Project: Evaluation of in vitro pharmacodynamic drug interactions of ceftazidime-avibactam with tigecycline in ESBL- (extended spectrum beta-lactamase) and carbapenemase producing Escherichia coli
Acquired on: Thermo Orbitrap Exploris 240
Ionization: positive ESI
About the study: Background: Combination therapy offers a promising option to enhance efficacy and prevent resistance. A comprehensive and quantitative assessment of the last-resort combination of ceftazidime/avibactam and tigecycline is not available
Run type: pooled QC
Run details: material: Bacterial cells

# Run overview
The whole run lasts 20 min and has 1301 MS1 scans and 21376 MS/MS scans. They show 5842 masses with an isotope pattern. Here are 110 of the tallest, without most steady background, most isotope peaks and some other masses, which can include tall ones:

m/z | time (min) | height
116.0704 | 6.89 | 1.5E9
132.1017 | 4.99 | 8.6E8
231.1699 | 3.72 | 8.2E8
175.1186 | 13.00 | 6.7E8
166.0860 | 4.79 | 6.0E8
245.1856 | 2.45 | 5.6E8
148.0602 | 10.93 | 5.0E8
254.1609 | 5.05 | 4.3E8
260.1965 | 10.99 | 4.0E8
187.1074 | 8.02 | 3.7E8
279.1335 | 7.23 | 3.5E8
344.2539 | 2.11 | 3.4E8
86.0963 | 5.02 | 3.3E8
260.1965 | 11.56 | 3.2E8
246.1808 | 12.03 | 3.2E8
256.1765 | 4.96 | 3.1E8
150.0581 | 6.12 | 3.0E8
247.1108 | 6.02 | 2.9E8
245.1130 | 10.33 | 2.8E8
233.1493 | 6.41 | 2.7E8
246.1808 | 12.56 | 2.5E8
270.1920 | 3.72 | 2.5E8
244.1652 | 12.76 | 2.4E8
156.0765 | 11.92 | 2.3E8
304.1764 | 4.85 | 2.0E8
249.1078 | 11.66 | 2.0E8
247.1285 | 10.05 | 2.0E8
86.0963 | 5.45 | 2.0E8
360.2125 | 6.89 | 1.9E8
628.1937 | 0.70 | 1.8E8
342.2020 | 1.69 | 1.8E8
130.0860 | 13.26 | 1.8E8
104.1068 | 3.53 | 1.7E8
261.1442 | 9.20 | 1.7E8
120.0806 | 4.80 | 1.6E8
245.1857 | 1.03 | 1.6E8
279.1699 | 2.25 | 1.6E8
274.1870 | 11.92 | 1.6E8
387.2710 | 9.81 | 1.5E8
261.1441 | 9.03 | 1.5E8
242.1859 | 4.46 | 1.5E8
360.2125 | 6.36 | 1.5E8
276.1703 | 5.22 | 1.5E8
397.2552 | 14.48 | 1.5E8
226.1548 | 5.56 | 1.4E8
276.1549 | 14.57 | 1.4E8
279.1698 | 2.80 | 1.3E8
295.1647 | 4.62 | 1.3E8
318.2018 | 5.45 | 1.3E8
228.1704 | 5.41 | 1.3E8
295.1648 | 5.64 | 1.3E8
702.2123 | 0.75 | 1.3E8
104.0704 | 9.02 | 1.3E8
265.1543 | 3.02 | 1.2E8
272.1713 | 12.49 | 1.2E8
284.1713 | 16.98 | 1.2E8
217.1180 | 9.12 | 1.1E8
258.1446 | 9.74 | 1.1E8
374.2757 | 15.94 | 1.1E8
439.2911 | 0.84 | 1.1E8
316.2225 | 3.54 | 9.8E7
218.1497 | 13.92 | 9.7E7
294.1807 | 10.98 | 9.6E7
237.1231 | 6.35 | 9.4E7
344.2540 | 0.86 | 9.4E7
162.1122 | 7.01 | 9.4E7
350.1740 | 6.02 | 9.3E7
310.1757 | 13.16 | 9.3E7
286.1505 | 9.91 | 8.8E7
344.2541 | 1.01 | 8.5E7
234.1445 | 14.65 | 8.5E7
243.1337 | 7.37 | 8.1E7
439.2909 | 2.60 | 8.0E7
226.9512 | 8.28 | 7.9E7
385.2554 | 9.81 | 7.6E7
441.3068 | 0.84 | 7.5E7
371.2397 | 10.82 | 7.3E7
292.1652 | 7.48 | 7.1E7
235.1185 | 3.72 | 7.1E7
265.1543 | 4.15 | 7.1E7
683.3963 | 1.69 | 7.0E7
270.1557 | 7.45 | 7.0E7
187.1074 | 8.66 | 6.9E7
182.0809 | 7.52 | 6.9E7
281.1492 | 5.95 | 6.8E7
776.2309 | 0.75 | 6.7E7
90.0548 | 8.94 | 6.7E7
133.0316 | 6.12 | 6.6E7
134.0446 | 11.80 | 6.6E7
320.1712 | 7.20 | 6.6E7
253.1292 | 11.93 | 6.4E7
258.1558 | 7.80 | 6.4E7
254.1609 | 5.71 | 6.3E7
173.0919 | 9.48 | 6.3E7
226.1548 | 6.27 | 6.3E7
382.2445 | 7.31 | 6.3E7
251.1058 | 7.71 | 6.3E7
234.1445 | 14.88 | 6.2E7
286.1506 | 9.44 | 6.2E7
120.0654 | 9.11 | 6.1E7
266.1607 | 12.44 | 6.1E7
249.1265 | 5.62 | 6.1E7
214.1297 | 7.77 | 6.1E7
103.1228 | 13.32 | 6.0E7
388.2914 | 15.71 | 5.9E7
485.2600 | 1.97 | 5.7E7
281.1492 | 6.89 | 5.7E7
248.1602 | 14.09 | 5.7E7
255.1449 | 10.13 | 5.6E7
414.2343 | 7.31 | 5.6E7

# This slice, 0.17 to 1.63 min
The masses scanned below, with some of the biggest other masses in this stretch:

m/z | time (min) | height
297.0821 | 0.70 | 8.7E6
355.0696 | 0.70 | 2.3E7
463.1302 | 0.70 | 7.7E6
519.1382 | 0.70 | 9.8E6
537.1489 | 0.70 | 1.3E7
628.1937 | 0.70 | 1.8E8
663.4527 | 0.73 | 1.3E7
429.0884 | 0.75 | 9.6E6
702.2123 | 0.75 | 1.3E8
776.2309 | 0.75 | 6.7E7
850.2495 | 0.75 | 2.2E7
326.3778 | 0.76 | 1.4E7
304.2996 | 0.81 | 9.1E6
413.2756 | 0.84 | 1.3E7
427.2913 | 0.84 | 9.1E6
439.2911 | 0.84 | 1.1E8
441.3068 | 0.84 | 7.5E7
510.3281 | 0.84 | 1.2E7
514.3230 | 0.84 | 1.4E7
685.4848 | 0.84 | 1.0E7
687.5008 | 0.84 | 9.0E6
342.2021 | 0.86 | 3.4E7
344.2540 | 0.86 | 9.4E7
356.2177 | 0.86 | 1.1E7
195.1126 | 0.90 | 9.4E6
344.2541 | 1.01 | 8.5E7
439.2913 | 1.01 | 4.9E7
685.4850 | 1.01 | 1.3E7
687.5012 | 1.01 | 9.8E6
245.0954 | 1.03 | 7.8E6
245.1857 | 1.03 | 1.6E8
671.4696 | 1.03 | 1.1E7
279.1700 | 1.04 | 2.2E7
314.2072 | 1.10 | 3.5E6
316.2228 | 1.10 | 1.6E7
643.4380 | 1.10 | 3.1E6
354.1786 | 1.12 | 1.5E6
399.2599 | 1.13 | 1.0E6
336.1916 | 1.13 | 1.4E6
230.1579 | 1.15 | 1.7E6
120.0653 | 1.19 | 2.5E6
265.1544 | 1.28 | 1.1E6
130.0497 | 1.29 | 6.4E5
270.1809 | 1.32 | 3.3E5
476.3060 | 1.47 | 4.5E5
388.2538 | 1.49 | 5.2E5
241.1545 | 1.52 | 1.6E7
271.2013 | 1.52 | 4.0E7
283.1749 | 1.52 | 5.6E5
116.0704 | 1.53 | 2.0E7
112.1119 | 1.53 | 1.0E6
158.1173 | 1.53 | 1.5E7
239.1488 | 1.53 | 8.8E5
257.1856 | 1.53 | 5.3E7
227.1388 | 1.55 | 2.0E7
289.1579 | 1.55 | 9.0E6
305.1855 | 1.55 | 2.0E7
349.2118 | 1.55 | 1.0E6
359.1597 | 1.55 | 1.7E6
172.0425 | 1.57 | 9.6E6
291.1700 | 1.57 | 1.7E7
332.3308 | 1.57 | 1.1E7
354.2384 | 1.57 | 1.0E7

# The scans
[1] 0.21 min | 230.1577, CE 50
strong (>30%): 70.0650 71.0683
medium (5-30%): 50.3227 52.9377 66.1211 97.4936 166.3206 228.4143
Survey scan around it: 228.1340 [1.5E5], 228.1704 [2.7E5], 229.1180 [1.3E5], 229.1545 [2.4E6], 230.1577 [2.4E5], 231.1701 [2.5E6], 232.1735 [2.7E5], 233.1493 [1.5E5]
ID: Likely formula C11H20N2O3 ([M+H]+, ion C11H21N2O3+). Confidence 0.74. Likely class: Carboxylic acids and derivatives. The selected precursor is its M+1 isotope peak.

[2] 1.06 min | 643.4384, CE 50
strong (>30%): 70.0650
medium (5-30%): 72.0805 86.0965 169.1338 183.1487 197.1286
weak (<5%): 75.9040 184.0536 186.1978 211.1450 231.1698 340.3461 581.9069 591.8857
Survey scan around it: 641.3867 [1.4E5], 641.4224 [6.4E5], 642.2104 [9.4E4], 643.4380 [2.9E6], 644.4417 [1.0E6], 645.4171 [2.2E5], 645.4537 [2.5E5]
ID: Ion formula probably C31H59N6O8+. Confidence 0.57.
Annotated peaks:
197.1286: C10H17N2O2+
183.1487: C10H19N2O+
169.1338: C9H17N2O+
86.0965: C5H12N+
72.0805: C4H10N+
70.0650: C4H8N+

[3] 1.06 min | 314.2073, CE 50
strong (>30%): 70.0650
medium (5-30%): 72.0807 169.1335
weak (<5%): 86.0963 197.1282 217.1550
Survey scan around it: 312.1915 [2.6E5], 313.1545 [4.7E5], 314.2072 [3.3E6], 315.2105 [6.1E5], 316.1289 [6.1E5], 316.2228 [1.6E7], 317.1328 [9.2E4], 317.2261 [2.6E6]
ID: Tentatively Pro-Val-Val, CC(C)C(NC(=O)C(NC(=O)C1CCCN1)C(C)C)C(=O)O or a related isomer (C15H27N3O4, [M+H]+). Confidence 0.67.
Annotated peaks:
169.1335: C9H17N2O+
72.0807: C4H10N+
70.0650: C4H8N+

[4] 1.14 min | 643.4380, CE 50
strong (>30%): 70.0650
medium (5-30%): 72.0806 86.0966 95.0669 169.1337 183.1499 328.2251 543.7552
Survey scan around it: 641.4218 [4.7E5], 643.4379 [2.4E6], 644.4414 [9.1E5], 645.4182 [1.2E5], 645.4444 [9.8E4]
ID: Ion formula probably C31H59N6O8+. Confidence 0.57.
Annotated peaks:
183.1499: C10H19N2O+
169.1337: C9H17N2O+
86.0966: C5H12N+
72.0806: C4H10N+
70.0650: C4H8N+

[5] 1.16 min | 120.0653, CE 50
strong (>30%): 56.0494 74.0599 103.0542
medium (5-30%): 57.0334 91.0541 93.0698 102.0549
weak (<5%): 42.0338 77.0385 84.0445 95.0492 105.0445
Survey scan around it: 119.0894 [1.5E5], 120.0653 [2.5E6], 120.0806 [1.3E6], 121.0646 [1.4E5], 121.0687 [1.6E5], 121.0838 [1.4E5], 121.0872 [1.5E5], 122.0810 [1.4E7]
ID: Composition C4H10NO3+; not identified further.

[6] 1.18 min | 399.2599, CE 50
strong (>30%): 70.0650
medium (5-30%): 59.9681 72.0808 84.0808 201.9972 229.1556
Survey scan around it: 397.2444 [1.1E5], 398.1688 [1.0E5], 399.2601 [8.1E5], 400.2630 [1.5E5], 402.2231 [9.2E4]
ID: Tentatively CCC(C)C(NC(=O)C1CCCN1C(=O)C(NC(=O)C(C)N)C(C)C)C(=O)O or a related isomer (C19H34N4O5, [M+H]+). Confidence 0.52.
Possible structures for C19H34N4O5 [M+H]+ (probability):
0.19 CCC(C)C(NC(=O)C1CCCN1C(=O)C(NC(=O)C(C)N)C(C)C)C(=O)O
0.03 CC(C)CC(NC(=O)C1CCCN1C(=O)C(NC(=O)C(C)N)C(C)C)C(=O)O (in silico)
0.78 none of these
Annotated peaks:
84.0808: C5H10N+
72.0808: C4H10N+
70.0650: C4H8N+

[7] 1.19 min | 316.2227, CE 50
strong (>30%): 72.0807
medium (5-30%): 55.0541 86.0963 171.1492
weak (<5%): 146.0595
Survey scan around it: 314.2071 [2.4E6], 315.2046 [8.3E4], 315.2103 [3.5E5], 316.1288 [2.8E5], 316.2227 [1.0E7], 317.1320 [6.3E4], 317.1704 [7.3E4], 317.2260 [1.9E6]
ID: [M+H]+ of C15H29N3O4; probably CC(C)C(N)C(=O)NC(C(=O)NC(C(=O)O)C(C)C)C(C)C or a near isomer. Confidence 0.77. Likely class: Polypeptides.
Annotated peaks:
171.1492: C9H19N2O+
86.0963: C5H12N+
72.0807: C4H10N+
55.0541: C4H7+

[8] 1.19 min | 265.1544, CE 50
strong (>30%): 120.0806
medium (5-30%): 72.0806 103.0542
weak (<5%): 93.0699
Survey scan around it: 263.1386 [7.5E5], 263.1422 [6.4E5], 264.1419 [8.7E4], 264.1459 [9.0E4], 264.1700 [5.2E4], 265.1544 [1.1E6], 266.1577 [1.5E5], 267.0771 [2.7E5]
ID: [M+H]+ of C14H20N2O3; probably Phenylalanylvaline, CC(C)C(NC(=O)C(N)Cc1ccccc1)C(=O)O or a near isomer. Confidence 0.79. Likely class: Carboxylic acids and derivatives.
Annotated peaks:
120.0806: C8H10N+
103.0542: C8H7+
72.0806: C4H10N+

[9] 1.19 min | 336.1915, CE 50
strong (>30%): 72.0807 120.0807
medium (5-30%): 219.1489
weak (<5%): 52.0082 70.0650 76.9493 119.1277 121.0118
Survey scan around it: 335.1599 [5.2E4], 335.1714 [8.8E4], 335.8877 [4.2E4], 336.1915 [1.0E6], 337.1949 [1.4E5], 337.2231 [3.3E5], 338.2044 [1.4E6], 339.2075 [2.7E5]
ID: Likely formula C17H25N3O4 ([M+H]+, ion C17H26N3O4+). Confidence 0.99.
Annotated peaks:
219.1489: C13H19N2O+
120.0807: C8H10N+
72.0807: C4H10N+

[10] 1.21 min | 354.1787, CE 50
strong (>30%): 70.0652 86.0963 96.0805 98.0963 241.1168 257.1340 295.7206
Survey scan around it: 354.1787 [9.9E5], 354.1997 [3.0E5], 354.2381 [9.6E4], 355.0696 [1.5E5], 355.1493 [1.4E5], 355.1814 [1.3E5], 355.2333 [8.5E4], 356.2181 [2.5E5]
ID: [M+K]+ of C15H29N3O4; probably CC(C)C(N)C(=O)NC(C(=O)NC(C(=O)O)C(C)C)C(C)C or a near isomer. Confidence 0.72. Likely class: Polypeptides. Another ion of the same compound would help confirm this.
Annotated peaks:
98.0963: C6H12N+
96.0805: C6H10N+
86.0963: C5H12N+
70.0652: C4H8N+

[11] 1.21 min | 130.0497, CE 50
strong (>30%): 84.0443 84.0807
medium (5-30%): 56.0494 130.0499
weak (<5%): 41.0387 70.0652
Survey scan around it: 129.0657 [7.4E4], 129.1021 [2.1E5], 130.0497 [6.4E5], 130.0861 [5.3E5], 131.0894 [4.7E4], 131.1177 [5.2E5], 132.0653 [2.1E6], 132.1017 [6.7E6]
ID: Composition C5H8NO3+; not identified further. Some main peaks are unassigned, so the spectrum may be mixed.

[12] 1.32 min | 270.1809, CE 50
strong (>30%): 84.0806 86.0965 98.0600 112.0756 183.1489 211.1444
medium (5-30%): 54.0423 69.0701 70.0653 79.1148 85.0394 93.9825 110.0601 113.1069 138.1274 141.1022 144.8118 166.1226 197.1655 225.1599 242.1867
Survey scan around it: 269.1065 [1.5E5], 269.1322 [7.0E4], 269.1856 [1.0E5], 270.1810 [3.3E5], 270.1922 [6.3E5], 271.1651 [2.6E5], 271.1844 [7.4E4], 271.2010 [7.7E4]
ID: Likely formula C13H23N3O3 ([M+H]+, ion C13H24N3O3+). Confidence 0.77. Likely class: Carboxylic acids and derivatives. The spectrum may be mixed.
Annotated peaks:
242.1867: C12H24N3O2+ (loss of CO)
225.1599: C12H21N2O2+ (loss of CH3NO)
211.1444: C11H19N2O2+ (loss of C2H5NO)
197.1655: C11H21N2O+ (loss of C2H3NO2)
183.1489: C10H19N2O+ (loss of C3H5NO2)
166.1226: C10H16NO+
141.1022: C7H13N2O+
138.1274: C9H16N+
113.1069: C6H13N2+
112.0756: C6H10NO+
110.0601: C6H8NO+
98.0600: C5H8NO+
86.0965: C5H12N+
85.0394: C3H5N2O+
84.0806: C5H10N+
70.0653: C4H8N+
69.0701: C5H9+

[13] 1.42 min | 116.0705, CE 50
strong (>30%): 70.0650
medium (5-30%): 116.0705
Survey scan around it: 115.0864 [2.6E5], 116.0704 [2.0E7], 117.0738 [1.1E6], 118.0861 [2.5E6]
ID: Proline, O=C(O)C1CCCN1; C5H9NO2, [M+H]+. No standard was run. Confidence 0.90. Likely class: Carboxylic acids and derivatives. A better scan would help confirm this.
Possible structures for C5H9NO2 [M+H]+ (probability):
0.90 Proline, O=C(O)C1CCCN1
0.10 none of these
Annotated peaks:
116.0705: C5H10NO2+ precursor
70.0650: C4H8N+ pyrrolinium (proline/pyrrolidine immonium)

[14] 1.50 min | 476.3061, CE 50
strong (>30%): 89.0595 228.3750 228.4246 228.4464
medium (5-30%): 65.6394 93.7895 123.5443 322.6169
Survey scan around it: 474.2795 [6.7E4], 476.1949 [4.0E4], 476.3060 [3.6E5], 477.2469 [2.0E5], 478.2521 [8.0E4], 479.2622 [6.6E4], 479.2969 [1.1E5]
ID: Ion formula probably C20H46NO11+. A better scan would help confirm this. Some main peaks are unassigned, so the spectrum may be mixed.

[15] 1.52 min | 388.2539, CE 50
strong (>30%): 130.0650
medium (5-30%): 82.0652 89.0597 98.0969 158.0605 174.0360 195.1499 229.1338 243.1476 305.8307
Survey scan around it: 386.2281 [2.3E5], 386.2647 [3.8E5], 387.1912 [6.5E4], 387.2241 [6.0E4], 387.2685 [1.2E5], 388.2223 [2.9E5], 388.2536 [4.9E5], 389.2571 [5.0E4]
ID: Ion formula probably C16H38NO9+. Confidence 0.65.
Annotated peaks:
158.0605: C10H8NO+
89.0597: C4H9O2+

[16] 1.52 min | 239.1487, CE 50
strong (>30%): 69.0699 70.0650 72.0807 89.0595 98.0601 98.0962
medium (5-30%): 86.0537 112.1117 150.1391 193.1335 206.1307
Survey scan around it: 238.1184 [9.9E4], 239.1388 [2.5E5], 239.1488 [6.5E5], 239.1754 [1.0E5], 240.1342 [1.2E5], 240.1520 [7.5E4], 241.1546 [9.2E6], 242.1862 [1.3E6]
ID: By mass alone: 112.1117 C7H14N+, 98.0962 C6H12N+, 98.0601 C5H8NO+, 89.0595 C4H9O2+, 72.0807 C4H10N+, 70.0650 C4H8N+. No formula scored well. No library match.

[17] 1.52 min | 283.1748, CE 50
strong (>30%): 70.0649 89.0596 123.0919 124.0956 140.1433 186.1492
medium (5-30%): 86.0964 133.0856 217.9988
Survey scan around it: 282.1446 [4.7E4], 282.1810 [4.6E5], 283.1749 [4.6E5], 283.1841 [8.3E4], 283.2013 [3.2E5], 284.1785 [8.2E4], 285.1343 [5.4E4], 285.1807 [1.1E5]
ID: By mass alone: 140.1433 C9H18N+, 133.0856 C6H13O3+, 123.0919 C7H11N2+, 89.0596 C4H9O2+, 86.0964 C5H12N+, 70.0649 C4H8N+. No formula scored well. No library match.

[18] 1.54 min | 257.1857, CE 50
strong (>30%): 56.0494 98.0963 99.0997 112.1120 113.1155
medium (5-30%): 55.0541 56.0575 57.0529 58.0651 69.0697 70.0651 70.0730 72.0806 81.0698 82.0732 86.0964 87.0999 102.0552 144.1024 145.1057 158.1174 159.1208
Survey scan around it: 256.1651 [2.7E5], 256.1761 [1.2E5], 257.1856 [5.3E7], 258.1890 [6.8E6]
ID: Likely formula C13H24N2O3 ([M+H]+, ion C13H25N2O3+). Confidence 0.77. Likely class: Carboxylic acids and derivatives.
Annotated peaks:
158.1174: C8H16NO2+ (loss of C5H9NO)
144.1024: C7H14NO2+
112.1120: C7H14N+
102.0552: C4H8NO2+
98.0963: C6H12N+
86.0964: C5H12N+
81.0698: C6H9+
72.0806: C4H10N+
70.0651: C4H8N+
69.0697: C5H9+
58.0651: C3H8N+
56.0494: C3H6N+
55.0541: C4H7+

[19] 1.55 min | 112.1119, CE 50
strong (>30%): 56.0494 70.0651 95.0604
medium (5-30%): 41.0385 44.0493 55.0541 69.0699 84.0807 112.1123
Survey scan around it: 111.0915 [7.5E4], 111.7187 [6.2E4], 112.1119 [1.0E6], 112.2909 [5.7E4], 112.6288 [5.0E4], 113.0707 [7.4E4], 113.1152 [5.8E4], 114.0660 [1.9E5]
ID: Appears at about the same time as scan 18, whose fragments include this mass, so it may be a piece formed before the scan. Going by this scan only: Likely formula C7H13N ([M+H]+, ion C7H14N+). Confidence 0.84.
Annotated peaks:
112.1123: C7H14N+ precursor
84.0807: C5H10N+ (loss of C2H4)
70.0651: C4H8N+ (loss of C3H6)
69.0699: C5H9+ (loss of C2H5N)
56.0494: C3H6N+ (loss of C4H8)
55.0541: C4H7+ (loss of C3H7N)
44.0493: C2H6N+ (loss of C5H8)
41.0385: C3H5+ (loss of C4H9N)

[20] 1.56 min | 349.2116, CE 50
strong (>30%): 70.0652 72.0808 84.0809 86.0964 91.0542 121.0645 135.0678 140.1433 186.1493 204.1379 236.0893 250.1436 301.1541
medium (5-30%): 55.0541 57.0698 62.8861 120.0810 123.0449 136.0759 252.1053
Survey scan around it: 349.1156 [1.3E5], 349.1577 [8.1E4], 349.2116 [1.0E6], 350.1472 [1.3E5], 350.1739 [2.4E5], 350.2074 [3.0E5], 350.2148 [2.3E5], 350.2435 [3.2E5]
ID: Likely formula C19H28N2O4 ([M+H]+, ion C19H29N2O4+). Confidence 0.86. Likely class: Carboxylic acids and derivatives.
Annotated peaks:
301.1541: C17H21N2O3+
250.1436: C14H20NO3+ (loss of C5H9NO)
204.1379: C13H18NO+
186.1493: C10H20NO2+
140.1433: C9H18N+
136.0759: C8H10NO+
135.0678: C8H9NO+•
123.0449: C7H7O2+
121.0645: C8H9O+
120.0810: C8H10N+
91.0542: C7H7+
86.0964: C5H12N+
84.0809: C5H10N+
72.0808: C4H10N+
70.0652: C4H8N+
57.0698: C4H9+
55.0541: C4H7+

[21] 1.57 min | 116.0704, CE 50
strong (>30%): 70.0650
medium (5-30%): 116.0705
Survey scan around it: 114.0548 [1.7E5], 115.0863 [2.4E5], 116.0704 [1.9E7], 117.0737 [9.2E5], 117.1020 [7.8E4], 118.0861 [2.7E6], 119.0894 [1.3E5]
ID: Likely formula C5H9NO2 ([M+H]+, ion C5H10NO2+). Confidence 0.78. Likely class: Carboxylic acids and derivatives. A better scan would help confirm this.
Possible structures for C5H9NO2 [M+H]+ (probability):
0.33 Proline, O=C(O)C1CCCN1
0.67 none of these
Annotated peaks:
116.0705: C5H10NO2+ precursor
70.0650: C4H8N+ (loss of CH2O2)

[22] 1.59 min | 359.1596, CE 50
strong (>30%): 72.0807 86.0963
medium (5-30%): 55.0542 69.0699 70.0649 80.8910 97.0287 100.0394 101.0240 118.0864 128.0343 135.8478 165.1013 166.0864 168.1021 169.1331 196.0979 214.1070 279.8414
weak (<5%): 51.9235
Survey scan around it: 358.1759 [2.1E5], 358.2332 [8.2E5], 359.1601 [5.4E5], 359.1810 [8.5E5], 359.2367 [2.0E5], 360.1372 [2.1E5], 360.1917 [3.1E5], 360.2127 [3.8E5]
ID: Likely formula C19H22N2O5 ([M+H]+, ion C19H23N2O5+). Confidence 0.89. Likely class: Carboxylic acids and derivatives. A better scan would help confirm this. The spectrum may be mixed.
Annotated peaks:
214.1070: C10H16NO4+
169.1331: C9H17N2O+
168.1021: C9H14NO2+
166.0864: C9H12NO2+
165.1013: C9H13N2O+
128.0343: C5H6NO3+
118.0864: C5H12NO2+
101.0240: C4H5O3+
100.0394: C4H6NO2+
97.0287: C5H5O2+
86.0963: C5H12N+
72.0807: C4H10N+
70.0649: C4H8N+
69.0699: C5H9+
55.0542: C4H7+

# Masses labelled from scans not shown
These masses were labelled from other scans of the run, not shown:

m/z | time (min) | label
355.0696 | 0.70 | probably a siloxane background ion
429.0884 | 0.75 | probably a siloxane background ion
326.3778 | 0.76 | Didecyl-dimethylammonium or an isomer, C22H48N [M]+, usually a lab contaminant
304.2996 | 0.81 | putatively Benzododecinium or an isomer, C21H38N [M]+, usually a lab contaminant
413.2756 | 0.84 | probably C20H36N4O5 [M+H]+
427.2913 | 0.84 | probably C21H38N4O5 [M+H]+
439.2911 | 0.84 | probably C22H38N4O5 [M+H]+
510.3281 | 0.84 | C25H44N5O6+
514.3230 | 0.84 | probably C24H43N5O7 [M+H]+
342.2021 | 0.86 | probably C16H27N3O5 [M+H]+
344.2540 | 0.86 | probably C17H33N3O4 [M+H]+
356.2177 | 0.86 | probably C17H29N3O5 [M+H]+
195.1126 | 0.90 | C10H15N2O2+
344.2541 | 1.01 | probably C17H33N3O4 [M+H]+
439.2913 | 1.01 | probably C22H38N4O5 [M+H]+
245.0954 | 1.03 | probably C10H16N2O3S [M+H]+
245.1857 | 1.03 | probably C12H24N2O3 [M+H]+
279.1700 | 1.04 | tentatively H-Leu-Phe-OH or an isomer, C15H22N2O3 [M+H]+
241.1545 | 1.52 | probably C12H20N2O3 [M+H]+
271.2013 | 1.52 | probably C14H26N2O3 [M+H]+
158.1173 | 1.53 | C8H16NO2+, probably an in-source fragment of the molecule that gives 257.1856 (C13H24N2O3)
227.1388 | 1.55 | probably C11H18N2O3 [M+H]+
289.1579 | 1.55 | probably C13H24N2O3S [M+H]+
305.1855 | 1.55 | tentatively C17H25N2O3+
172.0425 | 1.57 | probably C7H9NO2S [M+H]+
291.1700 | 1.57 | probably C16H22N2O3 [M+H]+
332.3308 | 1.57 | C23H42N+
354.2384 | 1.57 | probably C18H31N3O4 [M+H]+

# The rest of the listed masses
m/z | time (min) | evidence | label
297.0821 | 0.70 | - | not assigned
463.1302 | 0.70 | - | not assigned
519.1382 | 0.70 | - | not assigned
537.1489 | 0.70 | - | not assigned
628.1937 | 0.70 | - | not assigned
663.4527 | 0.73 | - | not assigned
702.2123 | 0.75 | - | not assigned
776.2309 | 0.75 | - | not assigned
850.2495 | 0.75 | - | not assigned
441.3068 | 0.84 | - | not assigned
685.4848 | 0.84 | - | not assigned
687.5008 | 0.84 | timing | probably [2M+H]+ of the molecule that gives 344.2540 (C17H33N3O4)
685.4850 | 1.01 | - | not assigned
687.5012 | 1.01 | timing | probably [2M+H]+ of the molecule that gives 344.2541 (C17H33N3O4)
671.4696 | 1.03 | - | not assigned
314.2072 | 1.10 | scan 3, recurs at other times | tentatively Pro-Val-Val or an isomer, C15H27N3O4 [M+H]+ (perhaps background, or a peak's tail)
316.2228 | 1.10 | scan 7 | likely CC(C)C(N)C(=O)NC(C(=O)NC(C(=O)O)C(C)C)C(C)C or an isomer, C15H29N3O4 [M+H]+
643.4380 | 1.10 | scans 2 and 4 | tentatively C31H59N6O8+
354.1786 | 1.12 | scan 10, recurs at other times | likely CC(C)C(N)C(=O)NC(C(=O)NC(C(=O)O)C(C)C)C(C)C or an isomer, C15H29N3O4 [M+K]+ (perhaps background, or a peak's tail)
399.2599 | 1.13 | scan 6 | tentatively CCC(C)C(NC(=O)C1CCCN1C(=O)C(NC(=O)C(C)N)C(C)C)C(=O)O or an isomer, C19H34N4O5 [M+H]+
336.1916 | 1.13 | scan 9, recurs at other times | probably C17H25N3O4 [M+H]+ (perhaps background, or a peak's tail)
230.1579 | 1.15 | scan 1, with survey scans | probably an isotope peak of 229.1545
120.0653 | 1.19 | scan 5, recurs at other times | probably C4H10NO3+ (perhaps background, or a peak's tail)
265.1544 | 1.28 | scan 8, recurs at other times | likely Phenylalanylvaline or an isomer, C14H20N2O3 [M+H]+ (perhaps background, or a peak's tail)
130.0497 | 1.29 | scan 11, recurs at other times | probably C5H8NO3+ (the spectrum may be mixed) (perhaps background, or a peak's tail)
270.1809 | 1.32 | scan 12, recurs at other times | probably C13H23N3O3 [M+H]+ (the spectrum may be mixed) (perhaps background, or a peak's tail)
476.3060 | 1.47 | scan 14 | tentatively C20H46NO11+ (the spectrum may be mixed)
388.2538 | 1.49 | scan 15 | tentatively C16H38NO9+
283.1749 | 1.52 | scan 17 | not assigned
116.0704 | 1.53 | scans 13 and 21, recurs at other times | likely Proline, C5H9NO2 [M+H]+ (perhaps background, or a peak's tail)
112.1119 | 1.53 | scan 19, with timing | C7H14N+, probably an in-source fragment of the molecule that gives 257.1856 (C13H24N2O3)
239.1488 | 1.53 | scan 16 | not assigned
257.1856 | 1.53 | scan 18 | probably C13H24N2O3 [M+H]+
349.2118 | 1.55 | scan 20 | probably C19H28N2O4 [M+H]+
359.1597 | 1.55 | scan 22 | probably C19H22N2O5 [M+H]+ (the spectrum may be mixed)

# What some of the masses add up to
- At 0.86 min, 2 masses probably come from one molecule, C17H33N3O4: 344.2540 [M+H]+ and 687.5008 [2M+H]+.
- At 1.01 min, 2 masses probably come from one molecule, C17H33N3O4: 344.2541 [M+H]+ and 687.5012 [2M+H]+.
- At 1.53 min, 3 masses probably come from one molecule, C13H24N2O3: 257.1856 [M+H]+, 112.1119 fragment and 158.1173 fragment.